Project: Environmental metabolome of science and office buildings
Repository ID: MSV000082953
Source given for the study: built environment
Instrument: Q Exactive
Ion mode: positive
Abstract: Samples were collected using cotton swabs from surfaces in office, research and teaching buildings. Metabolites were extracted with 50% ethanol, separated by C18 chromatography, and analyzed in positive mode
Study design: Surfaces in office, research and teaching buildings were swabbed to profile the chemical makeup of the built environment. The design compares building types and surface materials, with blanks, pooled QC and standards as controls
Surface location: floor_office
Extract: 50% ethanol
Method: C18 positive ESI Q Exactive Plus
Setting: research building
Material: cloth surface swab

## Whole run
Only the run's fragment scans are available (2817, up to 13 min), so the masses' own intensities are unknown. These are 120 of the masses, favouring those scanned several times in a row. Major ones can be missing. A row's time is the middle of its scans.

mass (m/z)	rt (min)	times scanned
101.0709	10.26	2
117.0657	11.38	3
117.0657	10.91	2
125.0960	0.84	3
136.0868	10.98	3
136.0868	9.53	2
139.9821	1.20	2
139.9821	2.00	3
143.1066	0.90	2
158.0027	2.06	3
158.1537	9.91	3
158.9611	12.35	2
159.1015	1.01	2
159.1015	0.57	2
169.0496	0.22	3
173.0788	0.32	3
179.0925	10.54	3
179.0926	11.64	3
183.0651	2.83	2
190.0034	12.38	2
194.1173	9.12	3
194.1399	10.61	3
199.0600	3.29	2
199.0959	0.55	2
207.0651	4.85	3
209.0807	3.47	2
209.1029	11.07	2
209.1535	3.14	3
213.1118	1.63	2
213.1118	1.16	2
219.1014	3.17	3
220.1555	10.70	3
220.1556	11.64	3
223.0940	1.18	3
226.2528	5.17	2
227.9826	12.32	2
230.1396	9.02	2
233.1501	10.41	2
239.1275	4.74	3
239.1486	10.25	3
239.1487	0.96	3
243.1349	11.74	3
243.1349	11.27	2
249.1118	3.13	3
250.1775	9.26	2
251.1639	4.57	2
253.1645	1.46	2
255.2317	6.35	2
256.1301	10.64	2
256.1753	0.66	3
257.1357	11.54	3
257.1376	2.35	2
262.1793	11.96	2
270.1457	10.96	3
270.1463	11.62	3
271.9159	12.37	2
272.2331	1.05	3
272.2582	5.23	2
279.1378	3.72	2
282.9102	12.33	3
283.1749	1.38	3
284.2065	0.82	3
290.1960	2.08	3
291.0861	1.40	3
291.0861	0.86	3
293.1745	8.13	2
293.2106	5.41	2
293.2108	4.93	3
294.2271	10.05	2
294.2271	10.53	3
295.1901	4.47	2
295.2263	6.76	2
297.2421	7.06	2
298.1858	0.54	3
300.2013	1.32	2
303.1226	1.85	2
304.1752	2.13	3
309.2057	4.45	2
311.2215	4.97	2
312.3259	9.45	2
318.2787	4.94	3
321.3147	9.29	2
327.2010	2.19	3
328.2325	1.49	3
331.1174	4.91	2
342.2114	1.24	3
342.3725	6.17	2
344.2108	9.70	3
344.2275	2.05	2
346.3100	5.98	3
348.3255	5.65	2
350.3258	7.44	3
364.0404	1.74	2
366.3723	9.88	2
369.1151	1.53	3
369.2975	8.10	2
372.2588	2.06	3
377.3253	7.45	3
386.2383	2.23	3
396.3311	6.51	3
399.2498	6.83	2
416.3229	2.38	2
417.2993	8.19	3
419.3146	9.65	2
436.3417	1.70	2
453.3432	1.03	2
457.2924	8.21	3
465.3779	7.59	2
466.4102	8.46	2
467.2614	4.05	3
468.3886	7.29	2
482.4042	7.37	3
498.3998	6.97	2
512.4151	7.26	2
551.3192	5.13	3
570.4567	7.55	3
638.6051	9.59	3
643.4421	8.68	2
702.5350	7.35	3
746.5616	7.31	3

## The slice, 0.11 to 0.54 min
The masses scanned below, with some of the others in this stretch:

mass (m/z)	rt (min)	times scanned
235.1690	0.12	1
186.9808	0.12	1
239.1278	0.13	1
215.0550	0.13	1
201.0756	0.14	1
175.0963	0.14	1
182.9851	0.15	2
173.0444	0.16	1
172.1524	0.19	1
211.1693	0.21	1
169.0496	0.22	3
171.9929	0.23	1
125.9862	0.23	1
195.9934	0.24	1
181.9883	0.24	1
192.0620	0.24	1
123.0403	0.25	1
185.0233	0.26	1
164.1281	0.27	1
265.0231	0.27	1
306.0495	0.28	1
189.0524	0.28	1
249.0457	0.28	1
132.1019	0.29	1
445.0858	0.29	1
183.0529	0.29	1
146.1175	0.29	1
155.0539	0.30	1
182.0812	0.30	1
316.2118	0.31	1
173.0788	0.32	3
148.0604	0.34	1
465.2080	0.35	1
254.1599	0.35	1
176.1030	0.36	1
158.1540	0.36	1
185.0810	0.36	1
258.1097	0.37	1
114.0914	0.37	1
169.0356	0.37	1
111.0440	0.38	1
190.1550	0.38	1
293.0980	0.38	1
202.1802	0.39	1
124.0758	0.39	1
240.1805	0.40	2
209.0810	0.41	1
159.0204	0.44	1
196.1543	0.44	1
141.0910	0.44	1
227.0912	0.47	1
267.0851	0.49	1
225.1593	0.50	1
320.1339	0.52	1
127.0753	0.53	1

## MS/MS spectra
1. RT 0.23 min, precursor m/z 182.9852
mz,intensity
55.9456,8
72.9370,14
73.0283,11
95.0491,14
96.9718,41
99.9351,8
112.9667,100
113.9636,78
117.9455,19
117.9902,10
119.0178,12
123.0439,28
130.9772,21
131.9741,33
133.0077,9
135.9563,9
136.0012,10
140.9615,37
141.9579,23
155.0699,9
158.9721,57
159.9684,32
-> Reads as inorganic or metal-containing ion.

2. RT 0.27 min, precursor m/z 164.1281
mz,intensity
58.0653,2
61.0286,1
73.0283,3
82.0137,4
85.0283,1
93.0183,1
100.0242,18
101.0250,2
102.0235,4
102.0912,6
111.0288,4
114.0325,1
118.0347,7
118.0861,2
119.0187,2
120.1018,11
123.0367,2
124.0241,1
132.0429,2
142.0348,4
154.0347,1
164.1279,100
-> Tentative composition C7H18NO3+.

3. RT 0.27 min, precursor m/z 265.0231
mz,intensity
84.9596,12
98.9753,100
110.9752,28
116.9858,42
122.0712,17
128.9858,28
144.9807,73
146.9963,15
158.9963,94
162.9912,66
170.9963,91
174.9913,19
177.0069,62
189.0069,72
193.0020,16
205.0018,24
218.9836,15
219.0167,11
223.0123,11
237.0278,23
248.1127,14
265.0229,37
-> Reads as calcium adduct ion (CaC7H13O8+).

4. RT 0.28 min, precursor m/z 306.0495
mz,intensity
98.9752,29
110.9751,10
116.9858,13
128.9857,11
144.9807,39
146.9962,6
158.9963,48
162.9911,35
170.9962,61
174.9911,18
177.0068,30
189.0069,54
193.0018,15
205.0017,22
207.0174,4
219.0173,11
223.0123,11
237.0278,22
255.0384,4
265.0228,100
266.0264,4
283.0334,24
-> Reads as metal adduct ion.

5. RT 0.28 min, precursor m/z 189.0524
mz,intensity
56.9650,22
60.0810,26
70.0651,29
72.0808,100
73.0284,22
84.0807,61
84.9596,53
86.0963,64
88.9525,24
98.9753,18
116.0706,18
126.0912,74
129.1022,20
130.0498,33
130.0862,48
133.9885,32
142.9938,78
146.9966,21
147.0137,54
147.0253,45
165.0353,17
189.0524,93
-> Small ions: 130.0498 C5H8NO3+, 84.0807 C5H10N+, 73.0284 C3H5O2+, 72.0808 C4H10N+, 70.0651 C4H8N+, 60.0810 C3H10N+. Often a marker: 84.0807 (lysine or pipecolate immonium), 70.0651 (proline immonium); isomers are possible.

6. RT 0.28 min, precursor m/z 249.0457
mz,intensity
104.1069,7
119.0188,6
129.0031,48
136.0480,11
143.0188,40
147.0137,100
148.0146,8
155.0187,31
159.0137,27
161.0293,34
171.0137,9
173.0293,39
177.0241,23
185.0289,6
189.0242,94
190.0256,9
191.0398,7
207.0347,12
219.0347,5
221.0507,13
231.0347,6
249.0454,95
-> Neutral losses: CO to 221.0507, C2H2O to 207.0347, C2H4O2 to 189.0242.

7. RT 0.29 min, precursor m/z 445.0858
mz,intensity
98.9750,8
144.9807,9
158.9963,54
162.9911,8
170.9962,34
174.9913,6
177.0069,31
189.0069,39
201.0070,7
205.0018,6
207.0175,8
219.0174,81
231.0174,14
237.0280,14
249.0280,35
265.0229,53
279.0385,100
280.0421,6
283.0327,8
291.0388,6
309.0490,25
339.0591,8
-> Tentative formulas, best first: C19H22N2NaO5S2+, score 0.13. Neutral losses: C6H12O6 to 265.0229.

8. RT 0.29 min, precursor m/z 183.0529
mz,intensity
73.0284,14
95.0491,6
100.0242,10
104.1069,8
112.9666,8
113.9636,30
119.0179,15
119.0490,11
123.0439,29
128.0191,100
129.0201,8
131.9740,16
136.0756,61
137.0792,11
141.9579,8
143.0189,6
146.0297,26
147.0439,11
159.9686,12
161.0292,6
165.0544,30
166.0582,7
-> Tentative composition C6H12KN2O2+. Another ion of the same compound would help confirm this. Much of the strong signal is not assigned to this ion.

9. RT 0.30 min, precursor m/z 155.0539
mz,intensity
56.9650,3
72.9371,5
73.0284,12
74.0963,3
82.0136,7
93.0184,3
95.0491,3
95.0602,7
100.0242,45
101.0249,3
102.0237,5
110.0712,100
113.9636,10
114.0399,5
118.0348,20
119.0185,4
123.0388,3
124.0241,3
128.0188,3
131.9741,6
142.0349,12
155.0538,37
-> Likely formula C3H8N4O2 ([M+Na]+, ion C3H8N4NaO2+). Much of the strong signal is not assigned to this ion.

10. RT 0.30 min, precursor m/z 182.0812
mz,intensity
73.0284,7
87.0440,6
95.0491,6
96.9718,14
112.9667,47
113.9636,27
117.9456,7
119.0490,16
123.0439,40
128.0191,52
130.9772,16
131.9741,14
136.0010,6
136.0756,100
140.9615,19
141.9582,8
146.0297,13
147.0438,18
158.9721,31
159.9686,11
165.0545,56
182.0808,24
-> [M+H]+ of C9H11NO3; best candidate, uncertain: Tyrosine, NC(Cc1ccc(O)cc1)C(=O)O.

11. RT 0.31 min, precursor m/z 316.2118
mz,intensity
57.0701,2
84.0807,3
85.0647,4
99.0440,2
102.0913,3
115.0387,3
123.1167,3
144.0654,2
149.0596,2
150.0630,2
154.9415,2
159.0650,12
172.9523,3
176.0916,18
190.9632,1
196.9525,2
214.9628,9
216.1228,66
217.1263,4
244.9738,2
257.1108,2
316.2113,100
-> [M+H]+ of C16H29NO5; best candidate, uncertain: COC(=O)CCC(=O)OCCN1C(C)(C)CC(O)CC1(C)C.
Fragment ions: m/z 85.0647 C5H9O+; m/z 102.0913 C5H12NO+; m/z 115.0387 C5H7O3+; m/z 123.1167 C9H15+ loss of C7H15NO5; m/z 159.0650 C7H11O4+ loss of C9H19NO; m/z 176.0916 C7H14NO4+ loss of C9H16O; m/z 216.1228 C10H18NO4+ loss of C6H12O; m/z 316.2113 C16H30NO5+ precursor
Possible structures for C16H29NO5 [M+H]+ (probability): 63% COC(=O)CCC(=O)OCCN1C(C)(C)CC(O)CC1(C)C; 6% C=C(CC(=O)OC)OOCCN1C(C)(C)CC(O)CC1(C)C; 3% COC(=O)CCC(=O)OCCN1C(C)(C)CCC(O)C1(C)C; 28% other

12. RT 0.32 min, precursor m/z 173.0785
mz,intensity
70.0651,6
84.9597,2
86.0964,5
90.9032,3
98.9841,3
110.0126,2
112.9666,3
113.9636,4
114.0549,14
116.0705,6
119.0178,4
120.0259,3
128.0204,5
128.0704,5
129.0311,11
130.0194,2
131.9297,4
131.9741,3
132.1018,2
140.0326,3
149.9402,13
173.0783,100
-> Neutral losses: C2H7N to 128.0204. Small ions: 128.0704 C6H10NO2+, 116.0705 C5H10NO2+, 114.0549 C5H8NO2+, 70.0651 C4H8N+. Often a marker: 70.0651 (proline immonium); isomers are possible.

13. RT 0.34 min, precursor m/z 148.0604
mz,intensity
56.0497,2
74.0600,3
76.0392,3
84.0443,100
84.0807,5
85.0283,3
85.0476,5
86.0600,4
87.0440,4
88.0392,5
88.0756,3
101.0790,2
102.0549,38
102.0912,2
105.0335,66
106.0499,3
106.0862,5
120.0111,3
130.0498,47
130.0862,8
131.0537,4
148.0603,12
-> [M+H]+ of C5H9NO4; best candidate, uncertain: glutamic acid, NC(CCC(=O)O)C(=O)O. Likely class: Carboxylic acids and derivatives.
Fragment ions: m/z 84.0443 C4H6NO+ loss of CH2O2 + H2O; m/z 87.0440 C4H7O2+ loss of CH3NO2; m/z 88.0392 C3H6NO2+ loss of C2H4O2; m/z 102.0549 C4H8NO2+ loss of CH2O2; m/z 130.0498 C5H8NO3+ loss of H2O; m/z 148.0603 C5H10NO4+ precursor
Possible structures for C5H9NO4 [M+H]+ (probability): 58% glutamic acid, NC(CCC(=O)O)C(=O)O; 42% other

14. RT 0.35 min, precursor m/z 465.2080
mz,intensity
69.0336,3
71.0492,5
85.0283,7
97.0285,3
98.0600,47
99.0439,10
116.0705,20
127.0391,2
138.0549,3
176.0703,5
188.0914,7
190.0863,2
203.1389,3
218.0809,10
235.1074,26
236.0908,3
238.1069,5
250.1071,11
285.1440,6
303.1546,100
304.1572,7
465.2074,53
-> Tentatively COC1=C(NC(CCC(N)=O)COC2OC(CO)C(O)C(O)C2O)CC(O)(CO)CC1=O or a related isomer (C19H32N2O11, [M+H]+).
Fragment ions: m/z 71.0492 C4H7O+; m/z 85.0283 C4H5O2+; m/z 98.0600 C5H8NO+; m/z 99.0439 C5H7O2+; m/z 116.0705 C5H10NO2+; m/z 176.0703 C10H10NO2+; m/z 188.0914 C8H14NO4+; m/z 218.0809 C12H12NO3+; m/z 235.1074 C12H15N2O3+; m/z 238.1069 C12H16NO4+; m/z 250.1071 C13H16NO4+; m/z 285.1440 C13H21N2O5+ loss of C6H12O6; m/z 303.1546 C13H23N2O6+ loss of C6H10O5; m/z 465.2074 C19H33N2O11+ precursor
Possible structures for C19H32N2O11 [M+H]+ (probability): 26% COC1=C(NC(CCC(N)=O)COC2OC(CO)C(O)C(O)C2O)CC(O)(CO)CC1=O; 13% COC1=C(NC(CCC(N)=O)COC2C(CO)OC(O)C(O)C2O)CC(O)(CO)CC1=O; 61% other

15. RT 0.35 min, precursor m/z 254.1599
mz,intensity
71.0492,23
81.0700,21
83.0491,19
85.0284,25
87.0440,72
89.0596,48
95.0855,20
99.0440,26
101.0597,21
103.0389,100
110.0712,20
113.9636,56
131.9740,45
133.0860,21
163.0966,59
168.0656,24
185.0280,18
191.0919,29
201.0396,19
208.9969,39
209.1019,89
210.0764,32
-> Tentative composition C10H24NO6+. A better scan would help confirm this.
Fragment ions: m/z 71.0492 C4H7O+; m/z 81.0700 C6H9+; m/z 83.0491 C5H7O+; m/z 85.0284 C4H5O2+; m/z 87.0440 C4H7O2+; m/z 89.0596 C4H9O2+ loss of C6H15NO4; m/z 95.0855 C7H11+; m/z 99.0440 C5H7O2+; m/z 101.0597 C5H9O2+; m/z 103.0389 C4H7O3+; m/z 133.0860 C6H13O3+ loss of C4H11NO3; m/z 163.0966 C7H15O4+ loss of C3H9NO2; m/z 191.0919 C8H15O5+; m/z 209.1019 C8H17O6+ loss of C2H7N

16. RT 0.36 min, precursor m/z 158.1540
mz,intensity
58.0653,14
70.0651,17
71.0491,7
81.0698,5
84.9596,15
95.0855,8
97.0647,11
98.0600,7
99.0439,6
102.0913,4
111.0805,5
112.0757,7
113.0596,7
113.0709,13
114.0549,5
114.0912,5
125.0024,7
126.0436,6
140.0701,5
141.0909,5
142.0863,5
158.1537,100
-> Ion formula C9H20NO+; adduct and structure open.

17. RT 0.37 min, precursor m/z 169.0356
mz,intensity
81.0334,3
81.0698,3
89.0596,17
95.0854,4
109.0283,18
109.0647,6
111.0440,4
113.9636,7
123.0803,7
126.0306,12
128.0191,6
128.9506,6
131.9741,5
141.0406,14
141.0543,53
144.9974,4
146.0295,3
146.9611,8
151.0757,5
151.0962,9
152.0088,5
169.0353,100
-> Likely formula C5H4N4O3 ([M+H]+, ion C5H5N4O3+).

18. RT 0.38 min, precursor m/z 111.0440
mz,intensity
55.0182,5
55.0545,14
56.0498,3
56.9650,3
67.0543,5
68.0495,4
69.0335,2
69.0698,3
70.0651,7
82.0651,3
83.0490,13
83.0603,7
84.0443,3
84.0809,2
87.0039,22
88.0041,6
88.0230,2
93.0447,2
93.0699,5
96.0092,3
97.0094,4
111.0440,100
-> Neutral losses: CO to 83.0490, C2H2O to 69.0335, CO2 to 67.0543. Small ions: 83.0490 C5H7O+, 69.0335 C4H5O+, 67.0543 C5H7+, 55.0545 C4H7+, 55.0182 C3H3O+.

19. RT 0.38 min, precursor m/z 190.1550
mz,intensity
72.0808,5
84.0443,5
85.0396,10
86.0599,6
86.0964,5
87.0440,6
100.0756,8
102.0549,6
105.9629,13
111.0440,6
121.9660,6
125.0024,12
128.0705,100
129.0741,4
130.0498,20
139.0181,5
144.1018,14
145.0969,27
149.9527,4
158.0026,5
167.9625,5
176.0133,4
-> Neutral losses: C2H7N to 145.0969. Small ions: 145.0969 C6H13N2O2+, 144.1018 C7H14NO2+, 102.0549 C4H8NO2+, 100.0756 C5H10NO+, 87.0440 C4H7O2+, 86.0599 C4H8NO+, 72.0808 C4H10N+.

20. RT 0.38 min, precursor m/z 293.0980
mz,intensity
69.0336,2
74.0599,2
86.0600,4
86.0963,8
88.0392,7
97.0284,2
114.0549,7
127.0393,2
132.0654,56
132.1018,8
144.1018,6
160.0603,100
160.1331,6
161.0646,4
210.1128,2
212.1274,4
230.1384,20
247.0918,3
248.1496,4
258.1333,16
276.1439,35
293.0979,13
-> Likely EDTA, O=C(O)CN(CCN(CC(=O)O)CC(=O)O)CC(=O)O (C10H16N2O8, [M+H]+). Likely class: Carboxylic acids and derivatives.
Fragment ions: m/z 86.0600 C4H8NO+; m/z 86.0963 C5H12N+; m/z 88.0392 C3H6NO2+; m/z 114.0549 C5H8NO2+ loss of C5H9NO6; m/z 132.0654 C5H10NO3+ loss of C5H7NO5; m/z 132.1018 C6H14NO2+ loss of C4H3NO6; m/z 144.1018 C7H14NO2+ loss of C3H3NO6; m/z 160.0603 C6H10NO4+ loss of C4H7NO4; m/z 293.0979 C10H17N2O8+ precursor
Possible structures for C10H16N2O8 [M+H]+ (probability): 85% EDTA, O=C(O)CN(CCN(CC(=O)O)CC(=O)O)CC(=O)O; 15% other

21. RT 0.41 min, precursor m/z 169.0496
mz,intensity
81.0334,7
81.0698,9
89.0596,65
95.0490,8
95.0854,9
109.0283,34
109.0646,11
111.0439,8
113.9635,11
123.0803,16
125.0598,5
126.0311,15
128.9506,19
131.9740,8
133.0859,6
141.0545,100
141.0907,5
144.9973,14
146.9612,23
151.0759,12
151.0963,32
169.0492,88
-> Likely formula C8H8O4 ([M+H]+, ion C8H9O4+).

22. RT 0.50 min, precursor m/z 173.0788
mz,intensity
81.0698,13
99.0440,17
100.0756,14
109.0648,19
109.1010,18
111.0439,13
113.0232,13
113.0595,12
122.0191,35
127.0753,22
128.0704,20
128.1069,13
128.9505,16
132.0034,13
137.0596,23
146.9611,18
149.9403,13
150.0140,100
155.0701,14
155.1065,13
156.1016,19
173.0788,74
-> Tentative composition C6H14NaO4+. May be an in-source fragment. Much of the strong signal is not assigned to this ion.

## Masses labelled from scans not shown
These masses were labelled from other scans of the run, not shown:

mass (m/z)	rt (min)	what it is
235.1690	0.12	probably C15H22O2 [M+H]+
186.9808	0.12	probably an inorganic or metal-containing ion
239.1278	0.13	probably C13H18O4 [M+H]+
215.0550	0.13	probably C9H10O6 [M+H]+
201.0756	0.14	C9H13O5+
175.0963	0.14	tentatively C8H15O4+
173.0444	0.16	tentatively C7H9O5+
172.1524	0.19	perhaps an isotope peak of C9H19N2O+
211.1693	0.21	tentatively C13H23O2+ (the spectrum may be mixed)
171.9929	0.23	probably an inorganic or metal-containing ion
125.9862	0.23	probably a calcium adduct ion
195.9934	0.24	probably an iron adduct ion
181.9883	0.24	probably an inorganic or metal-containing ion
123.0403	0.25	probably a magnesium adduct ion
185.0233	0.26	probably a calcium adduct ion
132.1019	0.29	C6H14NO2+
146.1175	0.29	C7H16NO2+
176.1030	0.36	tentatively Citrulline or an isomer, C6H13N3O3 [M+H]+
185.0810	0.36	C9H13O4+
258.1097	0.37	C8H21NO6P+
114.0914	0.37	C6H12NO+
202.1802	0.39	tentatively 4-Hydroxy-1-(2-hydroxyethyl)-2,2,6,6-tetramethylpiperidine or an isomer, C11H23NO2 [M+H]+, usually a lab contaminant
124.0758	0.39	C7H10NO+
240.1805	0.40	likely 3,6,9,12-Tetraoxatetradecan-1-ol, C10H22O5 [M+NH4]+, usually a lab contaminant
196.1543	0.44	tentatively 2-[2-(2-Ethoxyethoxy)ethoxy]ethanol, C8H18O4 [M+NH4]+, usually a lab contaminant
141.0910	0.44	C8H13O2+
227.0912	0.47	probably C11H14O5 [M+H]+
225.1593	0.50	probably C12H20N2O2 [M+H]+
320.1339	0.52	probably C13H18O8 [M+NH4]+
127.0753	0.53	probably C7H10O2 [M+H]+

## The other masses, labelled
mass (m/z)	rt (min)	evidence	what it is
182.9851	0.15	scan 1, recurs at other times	probably an inorganic or metal-containing ion (perhaps background, or a peak's tail)
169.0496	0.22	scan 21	probably C8H8O4 [M+H]+
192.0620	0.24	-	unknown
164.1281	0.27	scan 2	tentatively C7H18NO3+
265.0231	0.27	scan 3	probably a calcium adduct ion
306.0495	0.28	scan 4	probably a metal adduct ion
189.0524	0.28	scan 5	unknown
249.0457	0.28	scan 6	unknown
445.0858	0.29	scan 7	unknown
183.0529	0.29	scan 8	tentatively C6H12KN2O2+ (the spectrum may be mixed)
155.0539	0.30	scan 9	probably C3H8N4O2 [M+Na]+ (the spectrum may be mixed)
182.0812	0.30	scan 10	tentatively Tyrosine, C9H11NO3 [M+H]+
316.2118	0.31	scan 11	tentatively COC(=O)CCC(=O)OCCN1C(C)(C)CC(O)CC1(C)C, C16H29NO5 [M+H]+, usually a lab contaminant
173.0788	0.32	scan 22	tentatively C6H14NaO4+ (the spectrum may be mixed)
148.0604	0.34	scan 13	tentatively glutamic acid, C5H9NO4 [M+H]+
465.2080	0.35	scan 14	tentatively COC1=C(NC(CCC(N)=O)COC2OC(CO)C(O)C(O)C2O)CC(O)(CO)CC1=O or an isomer, C19H32N2O11 [M+H]+
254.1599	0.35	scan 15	tentatively C10H24NO6+
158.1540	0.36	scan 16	probably C9H20NO+
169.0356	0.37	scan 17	probably C5H4N4O3 [M+H]+
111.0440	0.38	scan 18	unknown
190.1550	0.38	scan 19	unknown
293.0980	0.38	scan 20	likely EDTA, C10H16N2O8 [M+H]+, usually a lab contaminant
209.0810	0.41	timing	probably [M+H-H2O]+ of the molecule that gives 227.0912 (C11H14O5)
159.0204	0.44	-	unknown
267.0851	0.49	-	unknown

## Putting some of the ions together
- At 0.47 min, 2 masses probably come from one molecule, C11H14O5: 227.0912 [M+H]+ and 209.0810 [M+H-H2O]+.